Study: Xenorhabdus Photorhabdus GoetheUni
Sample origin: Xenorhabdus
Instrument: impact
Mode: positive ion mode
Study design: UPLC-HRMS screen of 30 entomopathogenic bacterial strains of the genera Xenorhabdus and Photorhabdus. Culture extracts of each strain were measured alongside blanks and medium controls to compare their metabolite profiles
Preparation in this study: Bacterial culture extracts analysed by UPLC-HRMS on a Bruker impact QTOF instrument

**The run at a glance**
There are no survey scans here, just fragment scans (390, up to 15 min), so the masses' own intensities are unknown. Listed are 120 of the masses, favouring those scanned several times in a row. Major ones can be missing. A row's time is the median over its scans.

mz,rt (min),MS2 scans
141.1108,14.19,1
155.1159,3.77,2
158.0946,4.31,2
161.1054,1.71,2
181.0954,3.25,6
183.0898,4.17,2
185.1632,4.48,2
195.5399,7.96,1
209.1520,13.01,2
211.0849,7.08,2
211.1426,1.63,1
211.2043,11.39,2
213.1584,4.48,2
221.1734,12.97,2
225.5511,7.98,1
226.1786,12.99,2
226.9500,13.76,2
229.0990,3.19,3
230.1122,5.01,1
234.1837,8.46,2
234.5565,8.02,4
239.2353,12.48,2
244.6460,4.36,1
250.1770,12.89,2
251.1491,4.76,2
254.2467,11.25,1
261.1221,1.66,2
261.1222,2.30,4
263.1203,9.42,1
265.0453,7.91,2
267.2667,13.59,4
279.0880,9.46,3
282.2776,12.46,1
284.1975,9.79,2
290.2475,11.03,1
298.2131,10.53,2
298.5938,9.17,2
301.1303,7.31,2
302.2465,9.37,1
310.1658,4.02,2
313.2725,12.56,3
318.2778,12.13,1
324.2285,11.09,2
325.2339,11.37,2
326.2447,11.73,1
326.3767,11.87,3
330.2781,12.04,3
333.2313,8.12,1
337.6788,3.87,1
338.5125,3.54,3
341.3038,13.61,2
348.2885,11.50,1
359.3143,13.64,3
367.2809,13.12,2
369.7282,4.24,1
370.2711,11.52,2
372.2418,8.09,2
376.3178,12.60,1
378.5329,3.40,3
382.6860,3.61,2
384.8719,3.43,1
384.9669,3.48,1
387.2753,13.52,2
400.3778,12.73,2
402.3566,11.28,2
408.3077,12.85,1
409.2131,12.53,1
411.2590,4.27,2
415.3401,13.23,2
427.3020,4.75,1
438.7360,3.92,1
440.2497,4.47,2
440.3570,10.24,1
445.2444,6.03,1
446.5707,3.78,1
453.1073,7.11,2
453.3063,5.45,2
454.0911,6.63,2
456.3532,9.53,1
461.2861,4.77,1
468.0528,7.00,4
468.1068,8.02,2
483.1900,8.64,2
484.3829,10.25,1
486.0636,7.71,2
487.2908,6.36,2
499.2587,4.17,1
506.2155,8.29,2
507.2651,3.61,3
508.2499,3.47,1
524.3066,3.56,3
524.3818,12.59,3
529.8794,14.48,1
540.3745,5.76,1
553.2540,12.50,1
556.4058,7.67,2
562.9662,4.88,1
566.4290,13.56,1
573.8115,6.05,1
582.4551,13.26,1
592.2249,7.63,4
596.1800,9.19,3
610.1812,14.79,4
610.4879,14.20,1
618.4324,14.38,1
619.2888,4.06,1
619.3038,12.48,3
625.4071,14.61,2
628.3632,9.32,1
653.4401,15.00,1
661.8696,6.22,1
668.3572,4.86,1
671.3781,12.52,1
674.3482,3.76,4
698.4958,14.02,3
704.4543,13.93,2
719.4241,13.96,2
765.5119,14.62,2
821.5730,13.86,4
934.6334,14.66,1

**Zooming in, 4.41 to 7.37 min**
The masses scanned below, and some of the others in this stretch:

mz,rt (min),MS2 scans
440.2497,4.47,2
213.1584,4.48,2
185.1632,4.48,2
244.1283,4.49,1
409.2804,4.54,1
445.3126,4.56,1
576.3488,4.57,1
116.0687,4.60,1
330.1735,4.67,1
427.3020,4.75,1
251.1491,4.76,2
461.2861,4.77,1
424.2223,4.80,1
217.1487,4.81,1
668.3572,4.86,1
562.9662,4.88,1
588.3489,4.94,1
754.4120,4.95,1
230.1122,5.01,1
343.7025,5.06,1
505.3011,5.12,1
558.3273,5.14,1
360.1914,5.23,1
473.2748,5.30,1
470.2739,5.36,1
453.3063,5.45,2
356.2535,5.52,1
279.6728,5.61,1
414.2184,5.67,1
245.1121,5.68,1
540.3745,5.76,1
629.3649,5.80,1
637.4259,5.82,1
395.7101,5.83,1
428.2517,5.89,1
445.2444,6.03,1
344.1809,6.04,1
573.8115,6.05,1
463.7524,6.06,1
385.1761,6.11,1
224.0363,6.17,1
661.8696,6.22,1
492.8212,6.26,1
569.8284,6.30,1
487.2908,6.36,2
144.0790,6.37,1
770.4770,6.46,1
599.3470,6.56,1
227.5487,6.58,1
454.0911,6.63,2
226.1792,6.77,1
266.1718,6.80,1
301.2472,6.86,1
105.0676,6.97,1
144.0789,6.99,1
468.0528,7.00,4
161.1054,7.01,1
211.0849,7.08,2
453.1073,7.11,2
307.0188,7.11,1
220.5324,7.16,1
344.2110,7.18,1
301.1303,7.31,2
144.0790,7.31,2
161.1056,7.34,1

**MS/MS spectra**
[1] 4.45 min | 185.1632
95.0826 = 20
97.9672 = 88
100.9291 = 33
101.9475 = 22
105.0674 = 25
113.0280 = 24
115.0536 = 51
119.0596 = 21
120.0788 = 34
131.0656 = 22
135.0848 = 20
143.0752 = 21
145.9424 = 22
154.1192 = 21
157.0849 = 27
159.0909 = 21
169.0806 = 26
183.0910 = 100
Precursor loses CH5N to 154.1192. Best ion formula, uncertain: C10H21N2O+. This scan alone may not settle the call. Some main peaks are unassigned, so the spectrum may be mixed.

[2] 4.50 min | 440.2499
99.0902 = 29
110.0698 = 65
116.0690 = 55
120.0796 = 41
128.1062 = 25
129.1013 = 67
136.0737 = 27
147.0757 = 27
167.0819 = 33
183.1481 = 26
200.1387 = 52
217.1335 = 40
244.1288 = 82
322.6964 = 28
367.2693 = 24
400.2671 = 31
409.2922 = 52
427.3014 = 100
Ion C20H34N5O6+, likely [M+H]+ of C20H33N5O6; structure open. This scan alone may not settle the call.
Chance of each structure for C20H33N5O6 [M+H]+: CC(C)C(NC(=O)C1CCCN1)C(=O)N1CCCC1C(=O)NC(CCC(N)=O)C(=O)O (in silico): 21%; none of these: 79%

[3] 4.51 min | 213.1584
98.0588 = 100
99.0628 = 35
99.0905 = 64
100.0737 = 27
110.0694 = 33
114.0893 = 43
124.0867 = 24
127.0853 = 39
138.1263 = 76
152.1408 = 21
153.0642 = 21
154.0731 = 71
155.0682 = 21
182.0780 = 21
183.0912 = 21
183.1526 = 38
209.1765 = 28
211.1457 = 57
Precursor loses C2H5NO2 to 138.1263. Best ion formula, uncertain: C11H21N2O2+. This scan alone may not settle the call.

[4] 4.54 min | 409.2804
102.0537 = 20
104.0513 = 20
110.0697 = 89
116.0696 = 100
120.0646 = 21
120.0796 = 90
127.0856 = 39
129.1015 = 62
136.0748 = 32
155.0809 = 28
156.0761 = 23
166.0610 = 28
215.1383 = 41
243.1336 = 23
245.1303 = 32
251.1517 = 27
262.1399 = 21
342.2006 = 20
Small ions: 116.0696 C5H10NO2+, 102.0537 C4H8NO2+. No confident formula. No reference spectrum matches.

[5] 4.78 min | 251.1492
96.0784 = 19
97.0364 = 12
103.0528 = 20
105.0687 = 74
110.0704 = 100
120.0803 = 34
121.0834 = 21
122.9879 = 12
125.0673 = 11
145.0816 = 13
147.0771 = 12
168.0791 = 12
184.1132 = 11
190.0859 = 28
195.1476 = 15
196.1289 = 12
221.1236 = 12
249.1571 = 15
Small ions: 121.0834 C5H13O3+. No confident formula. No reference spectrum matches.

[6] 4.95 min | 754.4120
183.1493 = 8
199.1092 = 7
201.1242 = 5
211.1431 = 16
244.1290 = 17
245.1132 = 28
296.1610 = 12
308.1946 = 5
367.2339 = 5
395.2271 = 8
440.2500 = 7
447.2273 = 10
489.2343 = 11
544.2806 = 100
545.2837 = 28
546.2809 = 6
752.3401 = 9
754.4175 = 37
Fragments: 211.1431 C11H19N2O2+, 199.1092 C14H15O+, 183.1493 C10H19N2O+. Ion C35H60N7O9S+, likely [M+H]+ of C35H59N7O9S; structure open.
Chance of each structure for C35H59N7O9S [M+H]+: CCC(C)C(NC(=O)C1CCCN1)C(=O)N1CCCC1C(=O)N1CCCC1C(=O)NC(C(=O)NC(C(=O)NC(CCSC)C(=O)O)C(C)C)C(C)O (in silico): 11%; none of these: 89%

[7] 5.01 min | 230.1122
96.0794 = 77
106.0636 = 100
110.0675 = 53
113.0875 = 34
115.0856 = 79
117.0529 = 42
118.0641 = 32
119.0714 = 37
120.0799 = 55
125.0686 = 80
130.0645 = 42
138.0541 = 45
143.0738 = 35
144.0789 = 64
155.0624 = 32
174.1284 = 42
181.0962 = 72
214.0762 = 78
Small ions: 117.0529 C5H9O3+, 115.0856 C5H11N2O+. No confident formula. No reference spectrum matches.

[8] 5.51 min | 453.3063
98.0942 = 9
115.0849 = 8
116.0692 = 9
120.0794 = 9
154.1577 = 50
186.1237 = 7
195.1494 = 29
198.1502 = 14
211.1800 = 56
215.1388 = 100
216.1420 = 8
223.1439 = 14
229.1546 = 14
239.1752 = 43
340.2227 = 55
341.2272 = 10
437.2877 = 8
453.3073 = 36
Assigned ions: 211.1800 C12H23N2O+, 195.1494 C11H19N2O+, 154.1577 C10H20N+, 120.0794 C8H10N+, 116.0692 C5H10NO2+, 98.0942 C6H12N+. Ion C23H41N4O5+, likely [M+H]+ of C23H40N4O5; structure open.

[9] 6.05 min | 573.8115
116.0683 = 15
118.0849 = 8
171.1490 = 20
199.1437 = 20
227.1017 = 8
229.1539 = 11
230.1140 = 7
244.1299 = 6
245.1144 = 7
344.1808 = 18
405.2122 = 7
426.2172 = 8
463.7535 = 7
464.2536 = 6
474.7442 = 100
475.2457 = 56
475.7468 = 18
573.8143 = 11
Small ions: 118.0849 C5H12NO2+, 116.0683 C5H10NO2+. No confident formula. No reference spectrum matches.

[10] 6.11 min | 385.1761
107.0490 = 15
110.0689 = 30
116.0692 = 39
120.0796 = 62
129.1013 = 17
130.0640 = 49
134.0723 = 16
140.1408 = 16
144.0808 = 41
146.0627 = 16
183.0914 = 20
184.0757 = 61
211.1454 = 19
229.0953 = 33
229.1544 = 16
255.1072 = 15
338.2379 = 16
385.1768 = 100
Small ions: 140.1408 C9H18N+, 116.0692 C5H10NO2+. No confident formula. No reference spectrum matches.

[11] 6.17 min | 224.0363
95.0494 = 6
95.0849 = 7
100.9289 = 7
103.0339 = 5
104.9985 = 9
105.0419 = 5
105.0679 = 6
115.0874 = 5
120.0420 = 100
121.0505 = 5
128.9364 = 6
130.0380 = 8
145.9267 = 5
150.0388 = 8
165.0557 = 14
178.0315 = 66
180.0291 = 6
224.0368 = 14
Precursor loses CH2O2 to 178.0315. Fragment formulas: 178.0315 C9H8NOS+, 120.0420 C7H6NO+, 105.0679 C8H9+, 104.9985 C3H5O2S+, 95.0494 C6H7O+. [M+H]+ of C10H9NO3S, probably Dihydroaeruginoic acid, O=C(O)C1CSC(c2ccccc2O)=N1. Likely class: Carboxylic acids and derivatives.
Chance of each structure for C10H9NO3S [M+H]+: Dihydroaeruginoic acid, O=C(O)C1CSC(c2ccccc2O)=N1: 79%; none of these: 21%

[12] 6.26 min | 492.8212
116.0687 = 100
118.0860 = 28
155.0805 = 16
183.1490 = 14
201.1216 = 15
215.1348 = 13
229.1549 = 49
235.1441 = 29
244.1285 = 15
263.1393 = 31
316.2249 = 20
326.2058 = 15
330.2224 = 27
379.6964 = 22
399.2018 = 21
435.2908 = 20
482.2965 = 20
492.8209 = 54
Small ions: 118.0860 C5H12NO2+, 116.0687 C5H10NO2+. No confident formula. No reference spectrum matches.

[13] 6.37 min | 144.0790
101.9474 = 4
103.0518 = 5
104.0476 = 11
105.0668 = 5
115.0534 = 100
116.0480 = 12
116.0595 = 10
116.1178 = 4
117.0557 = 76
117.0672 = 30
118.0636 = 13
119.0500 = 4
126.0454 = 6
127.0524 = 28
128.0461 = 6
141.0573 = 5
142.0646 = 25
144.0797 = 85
Fragments: 127.0524 C10H7+, 118.0636 C8H8N+, 117.0672 C9H9+, 116.0480 C8H6N+, 115.0534 C9H7+, 104.0476 C7H6N+. Composition C10H10N+; not identified further. Likely class: Indoles and derivatives.

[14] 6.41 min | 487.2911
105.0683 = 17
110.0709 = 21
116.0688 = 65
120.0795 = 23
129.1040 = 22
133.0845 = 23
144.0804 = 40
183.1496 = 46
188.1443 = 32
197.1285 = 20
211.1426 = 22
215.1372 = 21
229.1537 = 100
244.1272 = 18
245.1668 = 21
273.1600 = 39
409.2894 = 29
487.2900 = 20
Ion C26H39N4O5+, likely [M+H]+ of C26H38N4O5; structure open. This scan alone may not settle the call.

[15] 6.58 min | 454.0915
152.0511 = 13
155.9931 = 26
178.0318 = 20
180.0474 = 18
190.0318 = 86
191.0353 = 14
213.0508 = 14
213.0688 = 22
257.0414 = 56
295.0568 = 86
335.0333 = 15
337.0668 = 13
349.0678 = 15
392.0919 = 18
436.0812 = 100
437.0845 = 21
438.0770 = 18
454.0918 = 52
Assigned product ions: 436.0812 C19H22N3O3S3+, 155.9931 C6H6NS2+. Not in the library, but it fragments like Photoxenobactin D (CC1(C(N)=O)CSC(CC(O)C2CSC(C3CSC(c4ccccc4O)=N3)N2)=N1) offset by +0.9840 = +O -HN. 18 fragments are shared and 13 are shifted. Likely C19H23N3O4S3, observed as [M+H]+. Probably NH replaced by O (such as amide to acid); the site is not known. The scaffold is a hypothesis.

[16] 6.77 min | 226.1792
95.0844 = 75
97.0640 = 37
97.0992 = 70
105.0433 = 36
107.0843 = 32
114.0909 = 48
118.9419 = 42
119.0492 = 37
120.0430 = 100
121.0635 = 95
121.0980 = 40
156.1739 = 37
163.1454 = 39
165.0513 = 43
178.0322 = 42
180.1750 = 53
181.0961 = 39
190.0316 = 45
Assigned ions: 180.1750 C12H22N+, 163.1454 C12H19+, 121.0635 C8H9O+, 97.0992 C7H13+, 97.0640 C6H9O+, 95.0844 C7H11+. Best ion formula, uncertain: C13H24NO2+. Some main peaks are unassigned, so the spectrum may be mixed.

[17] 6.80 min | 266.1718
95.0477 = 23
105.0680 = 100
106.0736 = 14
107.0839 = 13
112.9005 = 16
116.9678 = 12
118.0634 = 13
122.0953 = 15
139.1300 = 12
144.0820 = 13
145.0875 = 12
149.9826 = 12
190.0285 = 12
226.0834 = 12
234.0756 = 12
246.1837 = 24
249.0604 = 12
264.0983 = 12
Ranked ion formulas (unconfirmed): C15H24NO3+ 0.08. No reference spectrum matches.

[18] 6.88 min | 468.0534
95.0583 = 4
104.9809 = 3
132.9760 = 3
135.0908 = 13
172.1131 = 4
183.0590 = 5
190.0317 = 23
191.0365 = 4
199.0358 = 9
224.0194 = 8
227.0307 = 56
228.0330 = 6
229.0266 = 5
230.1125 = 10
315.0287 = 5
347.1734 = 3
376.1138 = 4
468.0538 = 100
Ranked ion formulas (unconfirmed): C14H18N3O13S+ 0.15. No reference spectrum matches.

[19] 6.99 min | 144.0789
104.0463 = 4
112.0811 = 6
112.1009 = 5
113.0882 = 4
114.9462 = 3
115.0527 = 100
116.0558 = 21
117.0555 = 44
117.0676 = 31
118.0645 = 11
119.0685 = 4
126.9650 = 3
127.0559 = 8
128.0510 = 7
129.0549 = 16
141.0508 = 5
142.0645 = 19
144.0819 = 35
Fragment formulas: 118.0645 C8H8N+, 117.0676 C9H9+, 115.0527 C9H7+. Composition C10H10N+; not identified further. Likely class: Indoles and derivatives.

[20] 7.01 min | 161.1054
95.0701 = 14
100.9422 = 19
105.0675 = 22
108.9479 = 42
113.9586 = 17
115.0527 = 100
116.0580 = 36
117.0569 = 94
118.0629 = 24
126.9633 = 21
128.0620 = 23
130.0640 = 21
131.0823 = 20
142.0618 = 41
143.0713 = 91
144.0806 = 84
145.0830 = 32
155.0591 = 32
Precursor loses CH5N to 130.0640. Assigned ions: 144.0806 C10H10N+, 130.0640 C9H8N+, 115.0527 C9H7+, 105.0675 C8H9+. Composition C10H13N2+; not identified further. Some main peaks are unassigned, so the spectrum may be mixed.

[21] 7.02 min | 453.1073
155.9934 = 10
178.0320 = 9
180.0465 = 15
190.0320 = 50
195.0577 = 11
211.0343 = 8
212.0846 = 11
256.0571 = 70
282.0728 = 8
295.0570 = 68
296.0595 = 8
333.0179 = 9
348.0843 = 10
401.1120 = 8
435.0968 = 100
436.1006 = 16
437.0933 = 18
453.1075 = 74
Losses: H2O (water) to 435.0968. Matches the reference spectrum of Photoxenobactin D. Formula C19H24N4O3S3, ion [M+H]+, structure CC1(C(N)=O)CSC(CC(O)C2CSC(C3CSC(c4ccccc4O)=N3)N2)=N1. (Carboxylic acids and derivatives)

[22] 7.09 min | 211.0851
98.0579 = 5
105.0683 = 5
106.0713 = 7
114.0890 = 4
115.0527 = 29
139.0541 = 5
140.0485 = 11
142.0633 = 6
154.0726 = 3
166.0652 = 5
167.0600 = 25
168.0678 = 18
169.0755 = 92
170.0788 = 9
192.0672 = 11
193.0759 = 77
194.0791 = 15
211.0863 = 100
C13H10N2O, [M+H]+: 1-acetyl beta carboline or an isomer (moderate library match). CC(=O)c1nccc2c1[nH]c1ccccc12. Class: Alkaloids and derivatives / Harmala alkaloids.

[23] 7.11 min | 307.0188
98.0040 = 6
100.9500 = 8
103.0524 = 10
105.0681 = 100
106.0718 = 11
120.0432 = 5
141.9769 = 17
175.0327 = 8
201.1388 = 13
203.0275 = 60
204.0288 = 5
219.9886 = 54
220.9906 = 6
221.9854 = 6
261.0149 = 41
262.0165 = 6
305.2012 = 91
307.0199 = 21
Assigned ions: 261.0149 C12H9N2OS2+, 219.9886 C10H6NOS2+, 175.0327 C9H7N2S+, 141.9769 C5H4NS2+, 103.0524 C8H7+, 100.9500 C3HS2+. Composition C13H11N2O3S2+; not identified further.

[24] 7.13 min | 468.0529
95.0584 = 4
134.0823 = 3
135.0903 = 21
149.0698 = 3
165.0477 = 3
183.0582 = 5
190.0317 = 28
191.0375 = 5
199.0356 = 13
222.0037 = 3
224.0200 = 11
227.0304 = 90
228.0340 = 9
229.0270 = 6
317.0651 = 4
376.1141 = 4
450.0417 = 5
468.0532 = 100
Ranked ion formulas (unconfirmed): C14H18N3O13S+ 0.18; C18H18N3O8S2+ 0.09. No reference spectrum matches.

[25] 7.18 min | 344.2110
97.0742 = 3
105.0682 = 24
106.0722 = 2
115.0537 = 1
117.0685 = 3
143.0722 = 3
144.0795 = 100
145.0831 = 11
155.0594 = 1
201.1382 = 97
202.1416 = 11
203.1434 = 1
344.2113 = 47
Peaks explained: 201.1382 C13H17N2+, 144.0795 C10H10N+, 105.0682 C8H9+. [M]+ of C23H26N3; best candidate, uncertain: Cc1c(C)[n+](CCc2c[nH]c3ccccc23)cn1CCc1ccccc1. Likely class: Indoles and derivatives.
Chance of each structure for C23H26N3 [M]+: Cc1c(C)[n+](CCc2c[nH]c3ccccc23)cn1CCc1ccccc1: 56%; none of these: 44%

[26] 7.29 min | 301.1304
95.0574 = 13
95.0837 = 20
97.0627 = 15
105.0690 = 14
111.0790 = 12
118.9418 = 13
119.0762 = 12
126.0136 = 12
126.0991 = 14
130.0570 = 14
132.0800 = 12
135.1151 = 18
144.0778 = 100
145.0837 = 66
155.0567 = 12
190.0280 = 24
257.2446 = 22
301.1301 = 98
Ion C18H18N2NaO+, likely [M+Na]+ of C18H18N2O; structure open. Another ion of the same compound would help confirm this.

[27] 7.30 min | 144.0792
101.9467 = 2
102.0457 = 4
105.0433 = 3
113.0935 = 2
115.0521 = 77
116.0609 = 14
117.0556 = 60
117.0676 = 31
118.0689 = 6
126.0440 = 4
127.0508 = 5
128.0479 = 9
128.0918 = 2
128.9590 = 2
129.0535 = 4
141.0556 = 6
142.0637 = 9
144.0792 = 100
Fragments: 117.0676 C9H9+, 115.0521 C9H7+. Composition C10H10N+; not identified further. Likely class: Indoles and derivatives.

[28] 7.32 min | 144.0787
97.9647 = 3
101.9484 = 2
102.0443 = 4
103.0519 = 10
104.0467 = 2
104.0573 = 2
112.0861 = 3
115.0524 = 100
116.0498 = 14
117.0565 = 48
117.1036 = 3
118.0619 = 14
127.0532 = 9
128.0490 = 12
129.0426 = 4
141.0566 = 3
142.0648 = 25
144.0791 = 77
Assigned product ions: 116.0498 C8H6N+, 115.0524 C9H7+. Composition C10H10N+; not identified further.

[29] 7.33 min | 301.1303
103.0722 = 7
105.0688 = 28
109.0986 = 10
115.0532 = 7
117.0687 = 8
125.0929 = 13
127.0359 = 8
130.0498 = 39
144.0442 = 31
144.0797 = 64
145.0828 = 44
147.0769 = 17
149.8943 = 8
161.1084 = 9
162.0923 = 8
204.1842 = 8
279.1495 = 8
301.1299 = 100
Ion C18H18N2NaO+, likely [M+Na]+ of C18H18N2O; structure open. Another ion of the same compound would help confirm this.

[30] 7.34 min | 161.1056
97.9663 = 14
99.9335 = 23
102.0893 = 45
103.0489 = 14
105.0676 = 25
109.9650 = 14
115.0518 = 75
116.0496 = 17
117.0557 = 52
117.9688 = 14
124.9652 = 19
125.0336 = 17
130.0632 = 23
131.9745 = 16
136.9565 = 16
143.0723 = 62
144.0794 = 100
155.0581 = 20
Precursor loses NH3 to 144.0794, CH5N to 130.0632. Fragment formulas: 144.0794 C10H10N+, 115.0518 C9H7+, 105.0676 C8H9+. Best ion formula, uncertain: C10H13N2+.
Chance of each structure for C10H12N2 [M+H]+: Tryptamine, NCCc1c[nH]c2ccccc12: 26%; Anatabine, C1=CCC(c2cccnc2)NC1: 7%; none of these: 67%

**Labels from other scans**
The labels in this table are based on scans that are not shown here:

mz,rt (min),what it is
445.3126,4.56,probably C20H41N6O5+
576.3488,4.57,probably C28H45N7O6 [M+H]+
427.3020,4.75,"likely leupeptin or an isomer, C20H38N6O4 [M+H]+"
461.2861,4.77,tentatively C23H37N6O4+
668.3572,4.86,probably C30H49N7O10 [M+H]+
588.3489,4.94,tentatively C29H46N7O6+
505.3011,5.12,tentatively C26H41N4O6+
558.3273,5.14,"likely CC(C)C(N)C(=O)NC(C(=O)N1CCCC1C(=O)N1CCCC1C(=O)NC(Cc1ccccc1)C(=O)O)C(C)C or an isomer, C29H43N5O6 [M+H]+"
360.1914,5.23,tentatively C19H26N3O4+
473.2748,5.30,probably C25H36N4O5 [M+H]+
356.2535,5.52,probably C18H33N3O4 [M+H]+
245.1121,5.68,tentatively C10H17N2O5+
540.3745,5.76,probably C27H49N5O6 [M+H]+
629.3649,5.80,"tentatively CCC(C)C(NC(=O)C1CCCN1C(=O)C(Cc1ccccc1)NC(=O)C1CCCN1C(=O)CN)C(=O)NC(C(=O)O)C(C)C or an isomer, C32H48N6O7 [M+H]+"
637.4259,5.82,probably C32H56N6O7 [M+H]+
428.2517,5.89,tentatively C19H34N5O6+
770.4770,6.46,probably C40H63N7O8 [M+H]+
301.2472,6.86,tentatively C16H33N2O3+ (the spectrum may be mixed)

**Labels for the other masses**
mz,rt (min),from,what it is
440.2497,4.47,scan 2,probably C20H33N5O6 [M+H]+
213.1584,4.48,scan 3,tentatively C11H21N2O2+
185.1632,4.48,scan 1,tentatively C10H21N2O+ (the spectrum may be mixed)
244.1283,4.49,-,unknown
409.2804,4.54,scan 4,unknown
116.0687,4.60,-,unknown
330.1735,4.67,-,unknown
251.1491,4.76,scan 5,unknown
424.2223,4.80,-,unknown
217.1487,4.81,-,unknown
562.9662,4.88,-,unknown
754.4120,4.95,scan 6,probably C35H59N7O9S [M+H]+
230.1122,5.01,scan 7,unknown
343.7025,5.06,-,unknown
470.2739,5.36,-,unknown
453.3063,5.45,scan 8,probably C23H40N4O5 [M+H]+
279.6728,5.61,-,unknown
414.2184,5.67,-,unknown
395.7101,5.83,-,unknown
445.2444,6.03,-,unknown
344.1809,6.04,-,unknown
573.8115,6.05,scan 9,unknown
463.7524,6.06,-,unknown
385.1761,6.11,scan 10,unknown
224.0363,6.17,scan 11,"likely Dihydroaeruginoic acid, C10H9NO3S [M+H]+"
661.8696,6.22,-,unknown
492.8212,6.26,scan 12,unknown
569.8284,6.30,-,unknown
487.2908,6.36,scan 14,probably C26H38N4O5 [M+H]+
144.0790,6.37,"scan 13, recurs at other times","C10H10N+ (perhaps background, or a peak's tail)"
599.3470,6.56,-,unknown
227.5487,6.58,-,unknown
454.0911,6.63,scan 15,probably C19H23N3O4S3 [M+H]+
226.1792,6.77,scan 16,tentatively C13H24NO2+ (the spectrum may be mixed)
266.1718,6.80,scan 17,unknown
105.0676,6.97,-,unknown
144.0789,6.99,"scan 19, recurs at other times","C10H10N+ (perhaps background, or a peak's tail)"
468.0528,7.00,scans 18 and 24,unknown
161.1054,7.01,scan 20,probably C10H13N2+ (the spectrum may be mixed)
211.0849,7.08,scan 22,"tentatively 1-acetyl beta carboline or an isomer, C13H10N2O [M+H]+"
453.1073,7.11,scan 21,"putatively Photoxenobactin D, C19H24N4O3S3 [M+H]+"
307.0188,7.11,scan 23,probably C13H11N2O3S2+
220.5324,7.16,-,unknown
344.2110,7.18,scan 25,"tentatively Cc1c(C)[n+](CCc2c[nH]c3ccccc23)cn1CCc1ccccc1, C23H26N3 [M]+"
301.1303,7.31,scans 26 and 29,probably C18H18N2O [M+Na]+
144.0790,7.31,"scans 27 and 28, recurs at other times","C10H10N+ (perhaps background, or a peak's tail)"
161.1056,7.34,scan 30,tentatively C10H13N2+